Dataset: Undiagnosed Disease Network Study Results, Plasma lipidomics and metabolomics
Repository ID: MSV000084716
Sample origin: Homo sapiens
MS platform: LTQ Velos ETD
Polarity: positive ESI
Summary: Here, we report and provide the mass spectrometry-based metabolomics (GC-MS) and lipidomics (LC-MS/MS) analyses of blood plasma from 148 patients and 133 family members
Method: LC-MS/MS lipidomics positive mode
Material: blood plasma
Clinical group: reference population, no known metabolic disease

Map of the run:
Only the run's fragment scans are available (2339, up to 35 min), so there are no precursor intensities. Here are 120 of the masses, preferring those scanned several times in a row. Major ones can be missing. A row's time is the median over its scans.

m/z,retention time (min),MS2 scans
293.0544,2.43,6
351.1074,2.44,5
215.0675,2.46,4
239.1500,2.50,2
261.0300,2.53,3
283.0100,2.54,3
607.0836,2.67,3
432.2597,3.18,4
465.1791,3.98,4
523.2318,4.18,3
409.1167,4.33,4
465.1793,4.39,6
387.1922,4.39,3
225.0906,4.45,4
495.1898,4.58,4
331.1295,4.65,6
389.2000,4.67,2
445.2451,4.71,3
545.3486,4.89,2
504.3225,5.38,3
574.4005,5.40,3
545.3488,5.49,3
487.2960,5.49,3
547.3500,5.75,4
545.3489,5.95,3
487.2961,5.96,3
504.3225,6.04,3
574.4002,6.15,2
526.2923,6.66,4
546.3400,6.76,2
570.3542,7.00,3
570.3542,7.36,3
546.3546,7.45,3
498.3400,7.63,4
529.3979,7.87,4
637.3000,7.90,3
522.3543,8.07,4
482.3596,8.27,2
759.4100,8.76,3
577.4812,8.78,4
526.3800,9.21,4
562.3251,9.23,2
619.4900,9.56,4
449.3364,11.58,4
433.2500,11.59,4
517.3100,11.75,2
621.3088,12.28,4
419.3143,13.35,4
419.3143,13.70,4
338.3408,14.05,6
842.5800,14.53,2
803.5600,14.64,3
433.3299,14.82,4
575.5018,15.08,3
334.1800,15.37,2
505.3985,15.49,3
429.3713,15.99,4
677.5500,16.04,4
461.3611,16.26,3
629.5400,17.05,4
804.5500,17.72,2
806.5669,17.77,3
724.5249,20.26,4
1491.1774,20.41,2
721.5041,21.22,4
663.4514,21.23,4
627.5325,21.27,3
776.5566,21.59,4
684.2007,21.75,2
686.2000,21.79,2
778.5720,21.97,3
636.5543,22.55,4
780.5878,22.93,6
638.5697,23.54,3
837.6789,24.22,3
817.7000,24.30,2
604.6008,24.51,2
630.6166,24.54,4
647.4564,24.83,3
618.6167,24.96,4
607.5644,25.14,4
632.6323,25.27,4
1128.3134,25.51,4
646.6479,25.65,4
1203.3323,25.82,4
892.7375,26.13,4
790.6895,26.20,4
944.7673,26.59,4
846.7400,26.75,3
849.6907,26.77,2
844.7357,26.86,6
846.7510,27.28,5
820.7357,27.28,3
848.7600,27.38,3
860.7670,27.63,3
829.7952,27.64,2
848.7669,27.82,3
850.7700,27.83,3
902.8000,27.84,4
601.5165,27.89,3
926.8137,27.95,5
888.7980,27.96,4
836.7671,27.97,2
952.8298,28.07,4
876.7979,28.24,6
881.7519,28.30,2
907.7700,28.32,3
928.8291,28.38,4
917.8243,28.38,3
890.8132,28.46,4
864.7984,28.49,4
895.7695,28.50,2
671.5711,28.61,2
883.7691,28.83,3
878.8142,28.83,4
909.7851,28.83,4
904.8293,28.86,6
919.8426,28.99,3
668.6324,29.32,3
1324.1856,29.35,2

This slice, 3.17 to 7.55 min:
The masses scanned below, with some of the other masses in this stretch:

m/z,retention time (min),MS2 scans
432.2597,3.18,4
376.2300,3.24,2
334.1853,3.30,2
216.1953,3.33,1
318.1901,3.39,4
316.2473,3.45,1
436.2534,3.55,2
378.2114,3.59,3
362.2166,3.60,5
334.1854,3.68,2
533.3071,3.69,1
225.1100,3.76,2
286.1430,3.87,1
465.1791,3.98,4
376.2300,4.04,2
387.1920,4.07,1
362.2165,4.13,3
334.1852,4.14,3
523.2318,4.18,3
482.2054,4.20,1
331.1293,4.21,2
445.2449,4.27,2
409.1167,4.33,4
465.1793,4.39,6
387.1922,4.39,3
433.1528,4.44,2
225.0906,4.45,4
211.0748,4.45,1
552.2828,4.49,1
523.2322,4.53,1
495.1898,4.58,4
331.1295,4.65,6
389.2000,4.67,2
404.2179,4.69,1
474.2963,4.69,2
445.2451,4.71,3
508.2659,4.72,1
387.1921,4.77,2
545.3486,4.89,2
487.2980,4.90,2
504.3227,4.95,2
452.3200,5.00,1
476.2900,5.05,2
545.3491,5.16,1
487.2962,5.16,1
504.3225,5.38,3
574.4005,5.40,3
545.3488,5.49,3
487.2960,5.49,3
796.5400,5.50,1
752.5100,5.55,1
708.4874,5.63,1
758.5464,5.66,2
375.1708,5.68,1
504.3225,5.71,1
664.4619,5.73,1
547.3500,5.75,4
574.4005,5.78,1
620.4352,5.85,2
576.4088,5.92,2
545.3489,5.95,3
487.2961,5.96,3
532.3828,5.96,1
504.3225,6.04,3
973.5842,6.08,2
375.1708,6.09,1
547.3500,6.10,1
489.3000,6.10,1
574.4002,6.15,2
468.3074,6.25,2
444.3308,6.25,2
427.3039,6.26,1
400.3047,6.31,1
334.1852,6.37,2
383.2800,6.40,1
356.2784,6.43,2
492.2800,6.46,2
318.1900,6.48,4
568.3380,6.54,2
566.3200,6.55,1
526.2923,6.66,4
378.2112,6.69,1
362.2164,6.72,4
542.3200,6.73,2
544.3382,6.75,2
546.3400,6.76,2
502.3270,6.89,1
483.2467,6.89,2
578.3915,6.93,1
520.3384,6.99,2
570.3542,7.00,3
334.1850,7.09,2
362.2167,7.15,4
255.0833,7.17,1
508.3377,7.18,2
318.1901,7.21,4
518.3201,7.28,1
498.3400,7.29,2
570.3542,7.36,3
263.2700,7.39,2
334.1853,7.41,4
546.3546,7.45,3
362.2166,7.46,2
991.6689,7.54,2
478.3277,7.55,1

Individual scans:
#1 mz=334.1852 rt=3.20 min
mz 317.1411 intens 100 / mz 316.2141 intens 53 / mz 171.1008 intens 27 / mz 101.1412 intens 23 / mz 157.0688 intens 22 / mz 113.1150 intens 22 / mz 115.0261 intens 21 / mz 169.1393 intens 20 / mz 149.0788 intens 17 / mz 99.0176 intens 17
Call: The ion is C15H28NO7+. A better scan would help confirm this. Some main peaks are unassigned, so the spectrum may be mixed.

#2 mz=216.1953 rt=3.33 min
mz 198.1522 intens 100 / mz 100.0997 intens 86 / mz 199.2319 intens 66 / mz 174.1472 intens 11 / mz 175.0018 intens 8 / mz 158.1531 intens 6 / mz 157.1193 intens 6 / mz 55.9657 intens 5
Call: Tentative composition C12H26NO2+.

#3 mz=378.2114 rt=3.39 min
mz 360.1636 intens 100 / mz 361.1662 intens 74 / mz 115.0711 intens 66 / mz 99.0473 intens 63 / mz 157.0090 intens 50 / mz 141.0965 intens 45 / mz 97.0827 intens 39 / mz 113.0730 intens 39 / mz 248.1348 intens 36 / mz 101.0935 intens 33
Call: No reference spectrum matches. Formula: undetermined.

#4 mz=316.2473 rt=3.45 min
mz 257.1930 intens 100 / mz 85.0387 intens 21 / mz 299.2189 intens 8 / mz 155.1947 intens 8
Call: Tentative composition C17H34NO4+. A better scan would help confirm this.

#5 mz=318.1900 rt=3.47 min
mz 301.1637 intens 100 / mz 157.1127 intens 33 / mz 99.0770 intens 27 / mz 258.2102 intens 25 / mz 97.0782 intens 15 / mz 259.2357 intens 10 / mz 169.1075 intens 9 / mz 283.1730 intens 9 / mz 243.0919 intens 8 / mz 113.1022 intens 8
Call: Tentative composition C15H28NO6+.

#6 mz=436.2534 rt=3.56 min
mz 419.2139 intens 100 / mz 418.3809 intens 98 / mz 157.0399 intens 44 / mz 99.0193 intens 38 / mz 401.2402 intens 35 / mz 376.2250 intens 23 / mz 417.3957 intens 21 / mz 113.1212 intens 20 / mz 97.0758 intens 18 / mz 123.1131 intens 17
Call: Tentative composition C20H38NO9+. A better scan would help confirm this.

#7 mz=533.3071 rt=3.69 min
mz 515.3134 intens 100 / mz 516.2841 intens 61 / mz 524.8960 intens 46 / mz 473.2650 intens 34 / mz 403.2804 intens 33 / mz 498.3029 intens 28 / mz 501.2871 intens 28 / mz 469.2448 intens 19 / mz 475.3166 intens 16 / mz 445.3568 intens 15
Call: Tentative composition C30H45O8+. A better scan would help confirm this.

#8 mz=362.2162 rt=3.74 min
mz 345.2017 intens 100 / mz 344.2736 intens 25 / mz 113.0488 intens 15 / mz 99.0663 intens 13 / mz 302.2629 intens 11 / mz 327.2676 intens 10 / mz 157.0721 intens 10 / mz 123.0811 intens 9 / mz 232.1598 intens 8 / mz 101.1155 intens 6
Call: The ion is C17H32NO7+. A better scan would help confirm this. Some main peaks are unassigned, so the spectrum may be mixed.

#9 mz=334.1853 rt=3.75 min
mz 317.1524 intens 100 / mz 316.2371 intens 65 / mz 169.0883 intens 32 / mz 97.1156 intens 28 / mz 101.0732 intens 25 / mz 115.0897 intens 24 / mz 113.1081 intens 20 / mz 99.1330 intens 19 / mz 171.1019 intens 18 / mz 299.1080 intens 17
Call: The ion is C15H28NO7+. A better scan would help confirm this. Some main peaks are unassigned, so the spectrum may be mixed.

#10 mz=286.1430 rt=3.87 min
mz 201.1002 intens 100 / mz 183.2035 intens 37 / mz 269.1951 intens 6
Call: The ion is C17H20NO3+. A better scan would help confirm this.

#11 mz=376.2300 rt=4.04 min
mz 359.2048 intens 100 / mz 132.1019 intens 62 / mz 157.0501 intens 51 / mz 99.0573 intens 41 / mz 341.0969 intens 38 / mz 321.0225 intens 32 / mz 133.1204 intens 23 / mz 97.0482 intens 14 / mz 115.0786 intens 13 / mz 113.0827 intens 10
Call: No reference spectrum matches. Formula: undetermined. Precursor loses NH3 to 359.2048. Small ions: 132.1019 C6H14NO2+.

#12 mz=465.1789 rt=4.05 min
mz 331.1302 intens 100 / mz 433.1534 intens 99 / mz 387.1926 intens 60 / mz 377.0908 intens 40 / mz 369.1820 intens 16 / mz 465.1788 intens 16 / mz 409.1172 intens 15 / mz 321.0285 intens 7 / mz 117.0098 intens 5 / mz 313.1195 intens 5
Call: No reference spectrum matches. Ranked ion formulas (unconfirmed): C20H35O8P2+ 0.63. The first would be C20H34O8P2 as [M+H]+. If C20H35O8P2+: assigned ions: 433.1534 C19H31O7P2+, 409.1172 C16H27O8P2+, 377.0908 C15H23O7P2+, 369.1820 C19H30O5P+, 321.0285 C11H15O7P2+, 313.1195 C15H22O5P+. Precursor loses CH4O to 433.1534, C4H8 to 409.1172.

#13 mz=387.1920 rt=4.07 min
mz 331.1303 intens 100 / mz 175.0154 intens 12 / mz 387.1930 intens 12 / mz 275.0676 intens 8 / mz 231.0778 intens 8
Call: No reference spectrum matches. Ranked ion formulas (unconfirmed): C19H32O6P+ 0.56; C24H28NaO3+ 0.09. If C19H32O6P+: assigned product ions: 331.1303 C15H24O6P+, 275.0676 C11H16O6P+, 231.0778 C10H16O4P+, 175.0154 C6H8O4P+. Precursor loses C4H8 to 331.1303.

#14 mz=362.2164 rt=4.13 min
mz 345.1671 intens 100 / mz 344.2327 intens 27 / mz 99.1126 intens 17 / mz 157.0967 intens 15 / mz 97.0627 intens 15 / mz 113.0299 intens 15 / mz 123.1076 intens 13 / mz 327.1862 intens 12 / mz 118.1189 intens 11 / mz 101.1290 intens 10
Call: The ion is C17H32NO7+. A better scan would help confirm this. Some main peaks are unassigned, so the spectrum may be mixed.

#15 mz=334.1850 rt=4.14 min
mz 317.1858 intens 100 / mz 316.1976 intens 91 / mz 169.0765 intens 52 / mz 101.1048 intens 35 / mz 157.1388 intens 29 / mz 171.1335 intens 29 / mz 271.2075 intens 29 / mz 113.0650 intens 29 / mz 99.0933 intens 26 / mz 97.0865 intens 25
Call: The ion is C15H28NO7+. A better scan would help confirm this. Some main peaks are unassigned, so the spectrum may be mixed.

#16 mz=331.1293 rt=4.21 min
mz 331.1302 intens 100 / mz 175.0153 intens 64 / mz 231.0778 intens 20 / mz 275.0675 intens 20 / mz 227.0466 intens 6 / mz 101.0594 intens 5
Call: Tentative composition C15H24O6P+. Estimated probability 0.50.
Ranked candidates for C15H23O6P [M+H]+:
  CCCCOP(=O)(OCC1(CO)COC1)Oc1ccccc1 (in silico): 15%
  something else: 85%
Peaks:
  101.0594: C5H9O2+
  175.0153: C6H8O4P+ (C9H16O2 lost)
  227.0466: C10H12O4P+ (C5H12O2 lost)
  231.0778: C10H16O4P+ (C5H8O2 lost)
  275.0675: C11H16O6P+ (C4H8 lost)
  331.1302: precursor

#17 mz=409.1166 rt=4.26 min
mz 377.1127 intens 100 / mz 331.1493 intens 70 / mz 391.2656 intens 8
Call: Reads as metal adduct ion. A better scan would help confirm this. Estimated probability 0.79.

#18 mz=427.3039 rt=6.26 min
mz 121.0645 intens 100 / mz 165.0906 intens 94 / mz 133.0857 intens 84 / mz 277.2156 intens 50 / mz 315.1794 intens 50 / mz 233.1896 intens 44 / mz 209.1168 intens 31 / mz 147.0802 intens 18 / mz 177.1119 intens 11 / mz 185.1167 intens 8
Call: [M+H]+ of C24H42O6; best candidate, uncertain: CC(C)(C)CC(C)(C)c1ccc(OCCOCCOCCOCCOCCO)cc1. Estimated probability 0.69. Likely class: Benzene and substituted derivatives.
Ranked candidates for C24H42O6 [M+H]+:
  CC(C)(C)CC(C)(C)c1ccc(OCCOCCOCCOCCOCCO)cc1: 69%
  CCCCCC(C)(C)c1ccc(OCCOCCOCCOCCOCCO)cc1: 4%
  something else: 27%
Peaks:
  121.0645: C8H9O+
  147.0802: C10H11O+
  165.0906: C10H13O2+
  185.1167: C10H17O3+
  209.1168: C12H17O3+
  233.1896: C16H25O+ (C8H18O5 lost)
  277.2156: C18H29O2+ (C6H14O4 lost)
  315.1794: C16H27O6+ (C8H16 lost)

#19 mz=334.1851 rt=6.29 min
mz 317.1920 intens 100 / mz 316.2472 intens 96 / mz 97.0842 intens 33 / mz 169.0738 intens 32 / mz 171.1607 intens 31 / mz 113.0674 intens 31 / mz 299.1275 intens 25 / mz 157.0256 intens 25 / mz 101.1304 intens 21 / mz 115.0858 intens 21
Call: The ion is C15H28NO7+. A better scan would help confirm this.

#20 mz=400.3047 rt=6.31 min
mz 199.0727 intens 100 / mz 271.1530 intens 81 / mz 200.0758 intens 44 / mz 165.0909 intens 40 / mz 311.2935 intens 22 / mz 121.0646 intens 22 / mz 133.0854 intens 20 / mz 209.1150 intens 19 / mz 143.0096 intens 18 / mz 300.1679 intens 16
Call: The ion is C22H42NO5+.

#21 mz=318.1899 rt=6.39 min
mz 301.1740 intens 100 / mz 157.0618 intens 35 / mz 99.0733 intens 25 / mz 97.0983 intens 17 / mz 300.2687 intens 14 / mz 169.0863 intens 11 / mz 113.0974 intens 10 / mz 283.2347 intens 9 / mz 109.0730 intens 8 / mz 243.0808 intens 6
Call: The ion is C15H28NO6+. A better scan would help confirm this. Some main peaks are unassigned, so the spectrum may be mixed.

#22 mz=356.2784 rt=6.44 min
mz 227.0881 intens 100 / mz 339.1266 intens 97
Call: The ion is C20H38NO4+. A better scan would help confirm this. Some main peaks are unassigned, so the spectrum may be mixed.

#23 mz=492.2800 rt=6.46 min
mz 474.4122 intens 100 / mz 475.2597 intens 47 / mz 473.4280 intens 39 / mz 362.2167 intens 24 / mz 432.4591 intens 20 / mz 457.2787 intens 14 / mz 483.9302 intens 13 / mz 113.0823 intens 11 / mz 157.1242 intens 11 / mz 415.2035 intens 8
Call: The ion is C23H42NO10+. A better scan would help confirm this.

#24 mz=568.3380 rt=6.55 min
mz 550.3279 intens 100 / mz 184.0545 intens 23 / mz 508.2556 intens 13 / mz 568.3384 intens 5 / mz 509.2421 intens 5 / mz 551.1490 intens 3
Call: Probably LPC 22:6, C30H50NO7P, as [M+H]+. A better scan would help confirm this. Estimated probability 0.80.
Peaks:
  508.2556: C27H41O7P+•
  550.3279: C30H49NO6P+ (H2O lost)
  568.3384: precursor

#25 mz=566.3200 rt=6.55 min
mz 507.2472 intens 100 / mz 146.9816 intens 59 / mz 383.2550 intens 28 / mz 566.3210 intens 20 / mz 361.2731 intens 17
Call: Probably LPC 20:4, C28H50NO7P, as [M+Na]+. Estimated probability 0.89.
Peaks:
  146.9816: C2H5NaO4P+
  361.2731: C23H37O3+
  507.2472: C25H41NaO7P+ (C3H9N lost)
  566.3210: precursor

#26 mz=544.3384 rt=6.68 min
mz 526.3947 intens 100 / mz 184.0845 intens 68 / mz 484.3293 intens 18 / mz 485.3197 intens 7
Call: The ion is C28H51NO7P+. A better scan would help confirm this. Some main peaks are unassigned, so the spectrum may be mixed.

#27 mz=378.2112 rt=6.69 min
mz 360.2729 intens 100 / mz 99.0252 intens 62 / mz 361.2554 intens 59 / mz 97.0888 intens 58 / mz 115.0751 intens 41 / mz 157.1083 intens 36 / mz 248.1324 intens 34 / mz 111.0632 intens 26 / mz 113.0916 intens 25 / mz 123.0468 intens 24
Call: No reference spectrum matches. Formula: undetermined. Small ions: 157.1083 C6H13N4O+, 115.0751 C6H11O2+.

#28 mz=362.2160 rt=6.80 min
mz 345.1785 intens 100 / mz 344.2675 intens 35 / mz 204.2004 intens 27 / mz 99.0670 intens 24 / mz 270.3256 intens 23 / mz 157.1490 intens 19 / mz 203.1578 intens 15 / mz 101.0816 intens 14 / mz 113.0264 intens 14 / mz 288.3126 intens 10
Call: Tentative composition C17H32NO7+. A better scan would help confirm this.

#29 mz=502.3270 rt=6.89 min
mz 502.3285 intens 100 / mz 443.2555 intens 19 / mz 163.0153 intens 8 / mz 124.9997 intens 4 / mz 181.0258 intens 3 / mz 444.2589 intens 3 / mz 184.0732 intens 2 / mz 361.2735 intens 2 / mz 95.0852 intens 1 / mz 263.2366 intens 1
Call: Probably LPC O-18:4, C26H48NO6P, as [M+H]+. Estimated probability 0.87.
Peaks:
  95.0852: C7H11+
  124.9997: C2H6O4P+
  163.0153: C5H8O4P+
  181.0258: C5H10O5P+
  184.0732: C5H15NO4P+
  263.2366: C18H31O+
  361.2735: C23H37O3+
  443.2555: C23H40O6P+ (C3H9N lost)
  502.3285: precursor

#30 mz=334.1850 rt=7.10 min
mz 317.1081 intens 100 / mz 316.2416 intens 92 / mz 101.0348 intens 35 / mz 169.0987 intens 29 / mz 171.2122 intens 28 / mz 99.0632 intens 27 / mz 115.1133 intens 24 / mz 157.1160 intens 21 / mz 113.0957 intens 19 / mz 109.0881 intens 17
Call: The ion is C15H28NO7+. A better scan would help confirm this.

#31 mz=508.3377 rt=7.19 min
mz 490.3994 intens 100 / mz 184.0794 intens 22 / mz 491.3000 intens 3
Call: Tentative composition C25H51NO7P+. A better scan would help confirm this. Some main peaks are unassigned, so the spectrum may be mixed.

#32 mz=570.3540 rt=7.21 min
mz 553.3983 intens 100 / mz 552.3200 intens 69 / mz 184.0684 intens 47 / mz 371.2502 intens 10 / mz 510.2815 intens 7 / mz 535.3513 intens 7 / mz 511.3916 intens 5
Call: Tentative composition C30H53NO7P+. A better scan would help confirm this. Some main peaks are unassigned, so the spectrum may be mixed.

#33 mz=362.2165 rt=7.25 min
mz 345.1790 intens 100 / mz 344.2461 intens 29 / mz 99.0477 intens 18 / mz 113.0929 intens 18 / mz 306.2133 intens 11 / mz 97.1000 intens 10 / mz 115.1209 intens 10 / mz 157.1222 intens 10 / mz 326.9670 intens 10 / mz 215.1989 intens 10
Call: The ion is C17H32NO7+. A better scan would help confirm this.

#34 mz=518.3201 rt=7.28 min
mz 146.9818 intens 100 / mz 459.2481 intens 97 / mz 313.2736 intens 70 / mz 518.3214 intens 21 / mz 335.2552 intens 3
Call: A weak lead: LPC 16:0, C24H50NO7P, [M+Na]+. Estimated probability 0.64.
Peaks:
  146.9818: C2H5NaO4P+
  313.2736: C19H37O3+
  459.2481: C21H41NaO7P+ (C3H9N lost)
  518.3214: precursor

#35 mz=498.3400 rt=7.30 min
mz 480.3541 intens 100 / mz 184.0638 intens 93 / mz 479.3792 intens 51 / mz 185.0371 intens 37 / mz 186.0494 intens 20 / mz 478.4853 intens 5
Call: Tentative composition C27H48NO7+. A better scan would help confirm this. Some main peaks are unassigned, so the spectrum may be mixed.

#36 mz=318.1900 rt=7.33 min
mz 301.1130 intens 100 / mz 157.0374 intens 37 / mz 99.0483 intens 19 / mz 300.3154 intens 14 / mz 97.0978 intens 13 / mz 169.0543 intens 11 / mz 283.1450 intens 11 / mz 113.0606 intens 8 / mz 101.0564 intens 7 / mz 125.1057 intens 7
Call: The ion is C15H28NO6+. A better scan would help confirm this. Some main peaks are unassigned, so the spectrum may be mixed.

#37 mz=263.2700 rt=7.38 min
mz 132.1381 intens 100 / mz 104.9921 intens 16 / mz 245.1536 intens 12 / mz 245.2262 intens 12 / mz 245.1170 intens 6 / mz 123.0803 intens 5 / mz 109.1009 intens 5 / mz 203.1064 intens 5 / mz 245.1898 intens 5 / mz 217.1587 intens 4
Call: Tentative composition C14H35N2O2+. Estimated probability 0.74.
Peaks:
  109.1009: C8H13+
  132.1381: C7H18NO+ (C7H17NO lost)

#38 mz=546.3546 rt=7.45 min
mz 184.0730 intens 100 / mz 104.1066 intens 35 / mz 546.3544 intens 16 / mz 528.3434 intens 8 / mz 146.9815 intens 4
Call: Probably LPC 20:3, C28H52NO7P, as [M+H]+. Estimated probability 0.72.
Peaks:
  104.1066: C5H14NO+
  184.0730: C5H15NO4P+
  528.3434: C28H51NO6P+ (H2O lost)
  546.3544: precursor

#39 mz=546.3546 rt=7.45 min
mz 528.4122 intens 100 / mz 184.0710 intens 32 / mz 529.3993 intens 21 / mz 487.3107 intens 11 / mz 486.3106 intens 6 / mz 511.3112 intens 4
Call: The ion is C28H53NO7P+. A better scan would help confirm this. Some main peaks are unassigned, so the spectrum may be mixed.

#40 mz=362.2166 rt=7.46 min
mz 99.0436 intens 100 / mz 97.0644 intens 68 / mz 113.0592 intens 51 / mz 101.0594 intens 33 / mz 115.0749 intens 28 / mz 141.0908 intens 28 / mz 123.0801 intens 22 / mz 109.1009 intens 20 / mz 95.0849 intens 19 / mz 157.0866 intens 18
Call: Ion C17H32NO7+, likely [M+NH4]+ of C17H28O7; structure open. Estimated probability 0.79.
Peaks:
  95.0849: C7H11+
  97.0644: C6H9O+
  99.0436: C5H7O2+
  101.0594: C5H9O2+
  109.1009: C8H13+
  113.0592: C6H9O2+
  115.0749: C6H11O2+
  123.0801: C8H11O+
  141.0908: C8H13O2+

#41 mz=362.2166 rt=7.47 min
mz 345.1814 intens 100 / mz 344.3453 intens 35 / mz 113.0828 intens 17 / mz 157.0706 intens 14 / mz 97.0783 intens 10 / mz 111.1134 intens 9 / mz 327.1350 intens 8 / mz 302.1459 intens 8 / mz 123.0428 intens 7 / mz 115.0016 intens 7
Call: The ion is C17H32NO7+. A better scan would help confirm this.

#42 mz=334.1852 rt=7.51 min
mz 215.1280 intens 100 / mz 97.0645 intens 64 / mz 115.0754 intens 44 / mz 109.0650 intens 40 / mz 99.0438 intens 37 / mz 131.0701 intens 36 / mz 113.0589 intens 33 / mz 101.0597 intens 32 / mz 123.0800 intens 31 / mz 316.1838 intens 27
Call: Tentative composition C15H28NO7+. A better scan would help confirm this. Estimated probability 0.67.
Peaks:
  97.0645: C6H9O+
  99.0438: C5H7O2+
  101.0597: C5H9O2+
  109.0650: C7H9O+
  113.0589: C6H9O2+
  115.0754: C6H11O2+
  123.0800: C8H11O+
  131.0701: C6H11O3+
  215.1280: C11H19O4+ (C4H9NO3 lost)

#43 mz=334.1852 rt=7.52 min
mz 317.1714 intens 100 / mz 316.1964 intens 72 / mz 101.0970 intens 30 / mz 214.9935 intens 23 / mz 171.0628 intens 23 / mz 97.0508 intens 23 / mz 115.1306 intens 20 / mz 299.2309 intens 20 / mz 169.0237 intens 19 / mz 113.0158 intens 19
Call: Tentative composition C15H28NO7+. A better scan would help confirm this.

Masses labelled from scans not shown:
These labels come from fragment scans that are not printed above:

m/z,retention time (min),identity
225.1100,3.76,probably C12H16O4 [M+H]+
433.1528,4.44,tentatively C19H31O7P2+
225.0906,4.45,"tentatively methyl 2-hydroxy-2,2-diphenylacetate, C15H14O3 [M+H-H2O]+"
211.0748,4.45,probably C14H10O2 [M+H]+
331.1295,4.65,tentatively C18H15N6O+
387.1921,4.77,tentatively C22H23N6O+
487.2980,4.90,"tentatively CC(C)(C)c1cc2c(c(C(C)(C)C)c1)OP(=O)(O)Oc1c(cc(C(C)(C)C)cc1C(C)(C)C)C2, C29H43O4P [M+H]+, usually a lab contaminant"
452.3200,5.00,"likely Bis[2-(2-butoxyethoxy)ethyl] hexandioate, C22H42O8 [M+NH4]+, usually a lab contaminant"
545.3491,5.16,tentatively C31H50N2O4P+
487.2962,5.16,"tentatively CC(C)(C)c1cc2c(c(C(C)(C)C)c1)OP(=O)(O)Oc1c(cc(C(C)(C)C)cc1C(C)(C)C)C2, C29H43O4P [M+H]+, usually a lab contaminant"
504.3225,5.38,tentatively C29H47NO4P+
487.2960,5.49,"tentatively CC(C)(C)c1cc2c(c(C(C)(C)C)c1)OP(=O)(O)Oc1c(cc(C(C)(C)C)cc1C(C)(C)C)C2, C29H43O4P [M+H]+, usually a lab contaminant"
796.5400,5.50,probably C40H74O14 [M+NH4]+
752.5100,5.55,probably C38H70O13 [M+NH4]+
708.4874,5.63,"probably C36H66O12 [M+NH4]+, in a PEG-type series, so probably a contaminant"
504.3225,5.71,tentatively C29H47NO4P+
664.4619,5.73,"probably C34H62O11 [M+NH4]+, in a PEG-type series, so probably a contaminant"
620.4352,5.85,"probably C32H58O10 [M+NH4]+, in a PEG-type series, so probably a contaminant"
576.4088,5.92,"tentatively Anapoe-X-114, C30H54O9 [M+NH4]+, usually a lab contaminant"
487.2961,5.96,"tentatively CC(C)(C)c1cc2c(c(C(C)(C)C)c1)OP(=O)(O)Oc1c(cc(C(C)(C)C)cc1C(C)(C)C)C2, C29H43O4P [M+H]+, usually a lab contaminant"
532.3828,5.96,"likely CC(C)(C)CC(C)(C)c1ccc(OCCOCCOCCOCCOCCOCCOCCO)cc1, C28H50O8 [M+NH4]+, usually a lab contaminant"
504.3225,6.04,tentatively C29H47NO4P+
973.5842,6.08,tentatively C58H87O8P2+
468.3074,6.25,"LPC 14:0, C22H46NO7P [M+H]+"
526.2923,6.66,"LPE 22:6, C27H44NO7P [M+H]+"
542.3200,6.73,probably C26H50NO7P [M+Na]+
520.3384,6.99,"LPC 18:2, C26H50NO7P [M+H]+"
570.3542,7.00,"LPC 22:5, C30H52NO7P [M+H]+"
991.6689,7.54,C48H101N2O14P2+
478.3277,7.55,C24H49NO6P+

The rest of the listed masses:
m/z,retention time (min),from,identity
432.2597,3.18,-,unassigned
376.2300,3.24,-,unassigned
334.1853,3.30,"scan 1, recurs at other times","probably C15H28NO7+ (the spectrum may be mixed) (perhaps background, or a peak's tail)"
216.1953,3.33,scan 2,tentatively C12H26NO2+
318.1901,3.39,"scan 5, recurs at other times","tentatively C15H28NO6+ (perhaps background, or a peak's tail)"
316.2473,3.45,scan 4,tentatively C17H34NO4+
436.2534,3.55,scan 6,tentatively C20H38NO9+
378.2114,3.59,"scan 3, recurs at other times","unassigned (perhaps background, or a peak's tail)"
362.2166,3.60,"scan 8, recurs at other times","probably C17H32NO7+ (the spectrum may be mixed) (perhaps background, or a peak's tail)"
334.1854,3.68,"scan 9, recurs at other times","probably C15H28NO7+ (the spectrum may be mixed) (perhaps background, or a peak's tail)"
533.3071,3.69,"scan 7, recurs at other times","tentatively C30H45O8+ (perhaps background, or a peak's tail)"
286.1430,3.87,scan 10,probably C17H20NO3+
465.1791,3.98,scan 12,unassigned
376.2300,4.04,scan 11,unassigned
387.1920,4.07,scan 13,unassigned
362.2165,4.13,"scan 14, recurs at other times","probably C17H32NO7+ (the spectrum may be mixed) (perhaps background, or a peak's tail)"
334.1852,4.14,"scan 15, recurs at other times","probably C15H28NO7+ (the spectrum may be mixed) (perhaps background, or a peak's tail)"
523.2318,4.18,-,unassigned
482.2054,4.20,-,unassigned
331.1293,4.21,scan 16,tentatively C15H24O6P+
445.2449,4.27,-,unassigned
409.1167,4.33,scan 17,probably a metal adduct ion
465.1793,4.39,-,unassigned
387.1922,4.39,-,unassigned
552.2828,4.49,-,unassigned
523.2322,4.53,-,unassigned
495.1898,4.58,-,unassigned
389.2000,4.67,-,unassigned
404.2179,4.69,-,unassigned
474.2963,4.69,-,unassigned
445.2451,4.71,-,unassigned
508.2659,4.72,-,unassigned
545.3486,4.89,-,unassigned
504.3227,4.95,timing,"probably [M+NH4]+ of the molecule that gives 487.2980 (C29H43O4P), usually a lab contaminant"
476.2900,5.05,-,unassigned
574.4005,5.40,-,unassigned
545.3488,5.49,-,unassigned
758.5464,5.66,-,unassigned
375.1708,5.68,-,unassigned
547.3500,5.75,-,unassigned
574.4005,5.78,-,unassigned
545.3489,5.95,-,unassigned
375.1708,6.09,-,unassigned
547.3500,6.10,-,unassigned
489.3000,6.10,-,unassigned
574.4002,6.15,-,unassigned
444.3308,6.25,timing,"probably [M+NH4]+ of the molecule that gives 427.3039 (tentatively CC(C)(C)CC(C)(C)c1ccc(OCCOCCOCCOCCOCCO)cc1), usually a lab contaminant"
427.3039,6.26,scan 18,"tentatively CC(C)(C)CC(C)(C)c1ccc(OCCOCCOCCOCCOCCO)cc1, C24H42O6 [M+H]+, usually a lab contaminant"
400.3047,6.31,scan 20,probably C22H42NO5+
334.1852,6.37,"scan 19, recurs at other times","probably C15H28NO7+ (perhaps background, or a peak's tail)"
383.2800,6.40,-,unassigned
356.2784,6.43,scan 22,probably C20H38NO4+ (the spectrum may be mixed)
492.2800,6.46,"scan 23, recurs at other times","probably C23H42NO10+ (perhaps background, or a peak's tail)"
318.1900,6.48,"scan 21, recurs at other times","probably C15H28NO6+ (the spectrum may be mixed) (perhaps background, or a peak's tail)"
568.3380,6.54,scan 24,"likely LPC 22:6, C30H50NO7P [M+H]+"
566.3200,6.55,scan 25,"likely LPC 20:4, C28H50NO7P [M+Na]+"
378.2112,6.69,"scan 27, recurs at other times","unassigned (perhaps background, or a peak's tail)"
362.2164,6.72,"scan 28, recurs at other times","tentatively C17H32NO7+ (perhaps background, or a peak's tail)"
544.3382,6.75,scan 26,probably C28H51NO7P+ (the spectrum may be mixed)
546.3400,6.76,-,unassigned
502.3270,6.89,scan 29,"likely LPC O-18:4, C26H48NO6P [M+H]+"
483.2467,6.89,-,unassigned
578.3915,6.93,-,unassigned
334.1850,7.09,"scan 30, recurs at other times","probably C15H28NO7+ (perhaps background, or a peak's tail)"
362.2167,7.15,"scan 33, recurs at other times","probably C17H32NO7+ (perhaps background, or a peak's tail)"
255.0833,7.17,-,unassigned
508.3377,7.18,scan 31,tentatively C25H51NO7P+ (the spectrum may be mixed)
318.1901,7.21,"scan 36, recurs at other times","probably C15H28NO6+ (the spectrum may be mixed) (perhaps background, or a peak's tail)"
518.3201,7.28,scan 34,"tentatively LPC 16:0, C24H50NO7P [M+Na]+"
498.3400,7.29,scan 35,tentatively C27H48NO7+ (the spectrum may be mixed)
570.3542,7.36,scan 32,tentatively C30H53NO7P+ (the spectrum may be mixed)
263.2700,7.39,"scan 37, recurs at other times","tentatively C14H35N2O2+ (perhaps background, or a peak's tail)"
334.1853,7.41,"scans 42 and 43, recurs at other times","tentatively C15H28NO7+ (perhaps background, or a peak's tail)"
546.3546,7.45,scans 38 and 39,"likely LPC 20:3, C28H52NO7P [M+H]+"
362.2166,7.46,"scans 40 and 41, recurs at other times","probably C17H28O7 [M+NH4]+ (perhaps background, or a peak's tail)"

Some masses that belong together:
- At 4.90 min, 2 masses probably come from one molecule, tentatively CC(C)(C)c1cc2c(c(C(C)(C)C)c1)OP(=O)(O)Oc1c(cc(C(C)(C)C)cc1C(C)(C)C)C2 (C29H43O4P), usually a lab contaminant: 487.2980 [M+H]+ and 504.3227 [M+NH4]+.
- At 6.26 min, 2 masses probably come from one molecule, tentatively CC(C)(C)CC(C)(C)c1ccc(OCCOCCOCCOCCOCCO)cc1 (C24H42O6), usually a lab contaminant: 427.3039 [M+H]+ and 444.3308 [M+NH4]+.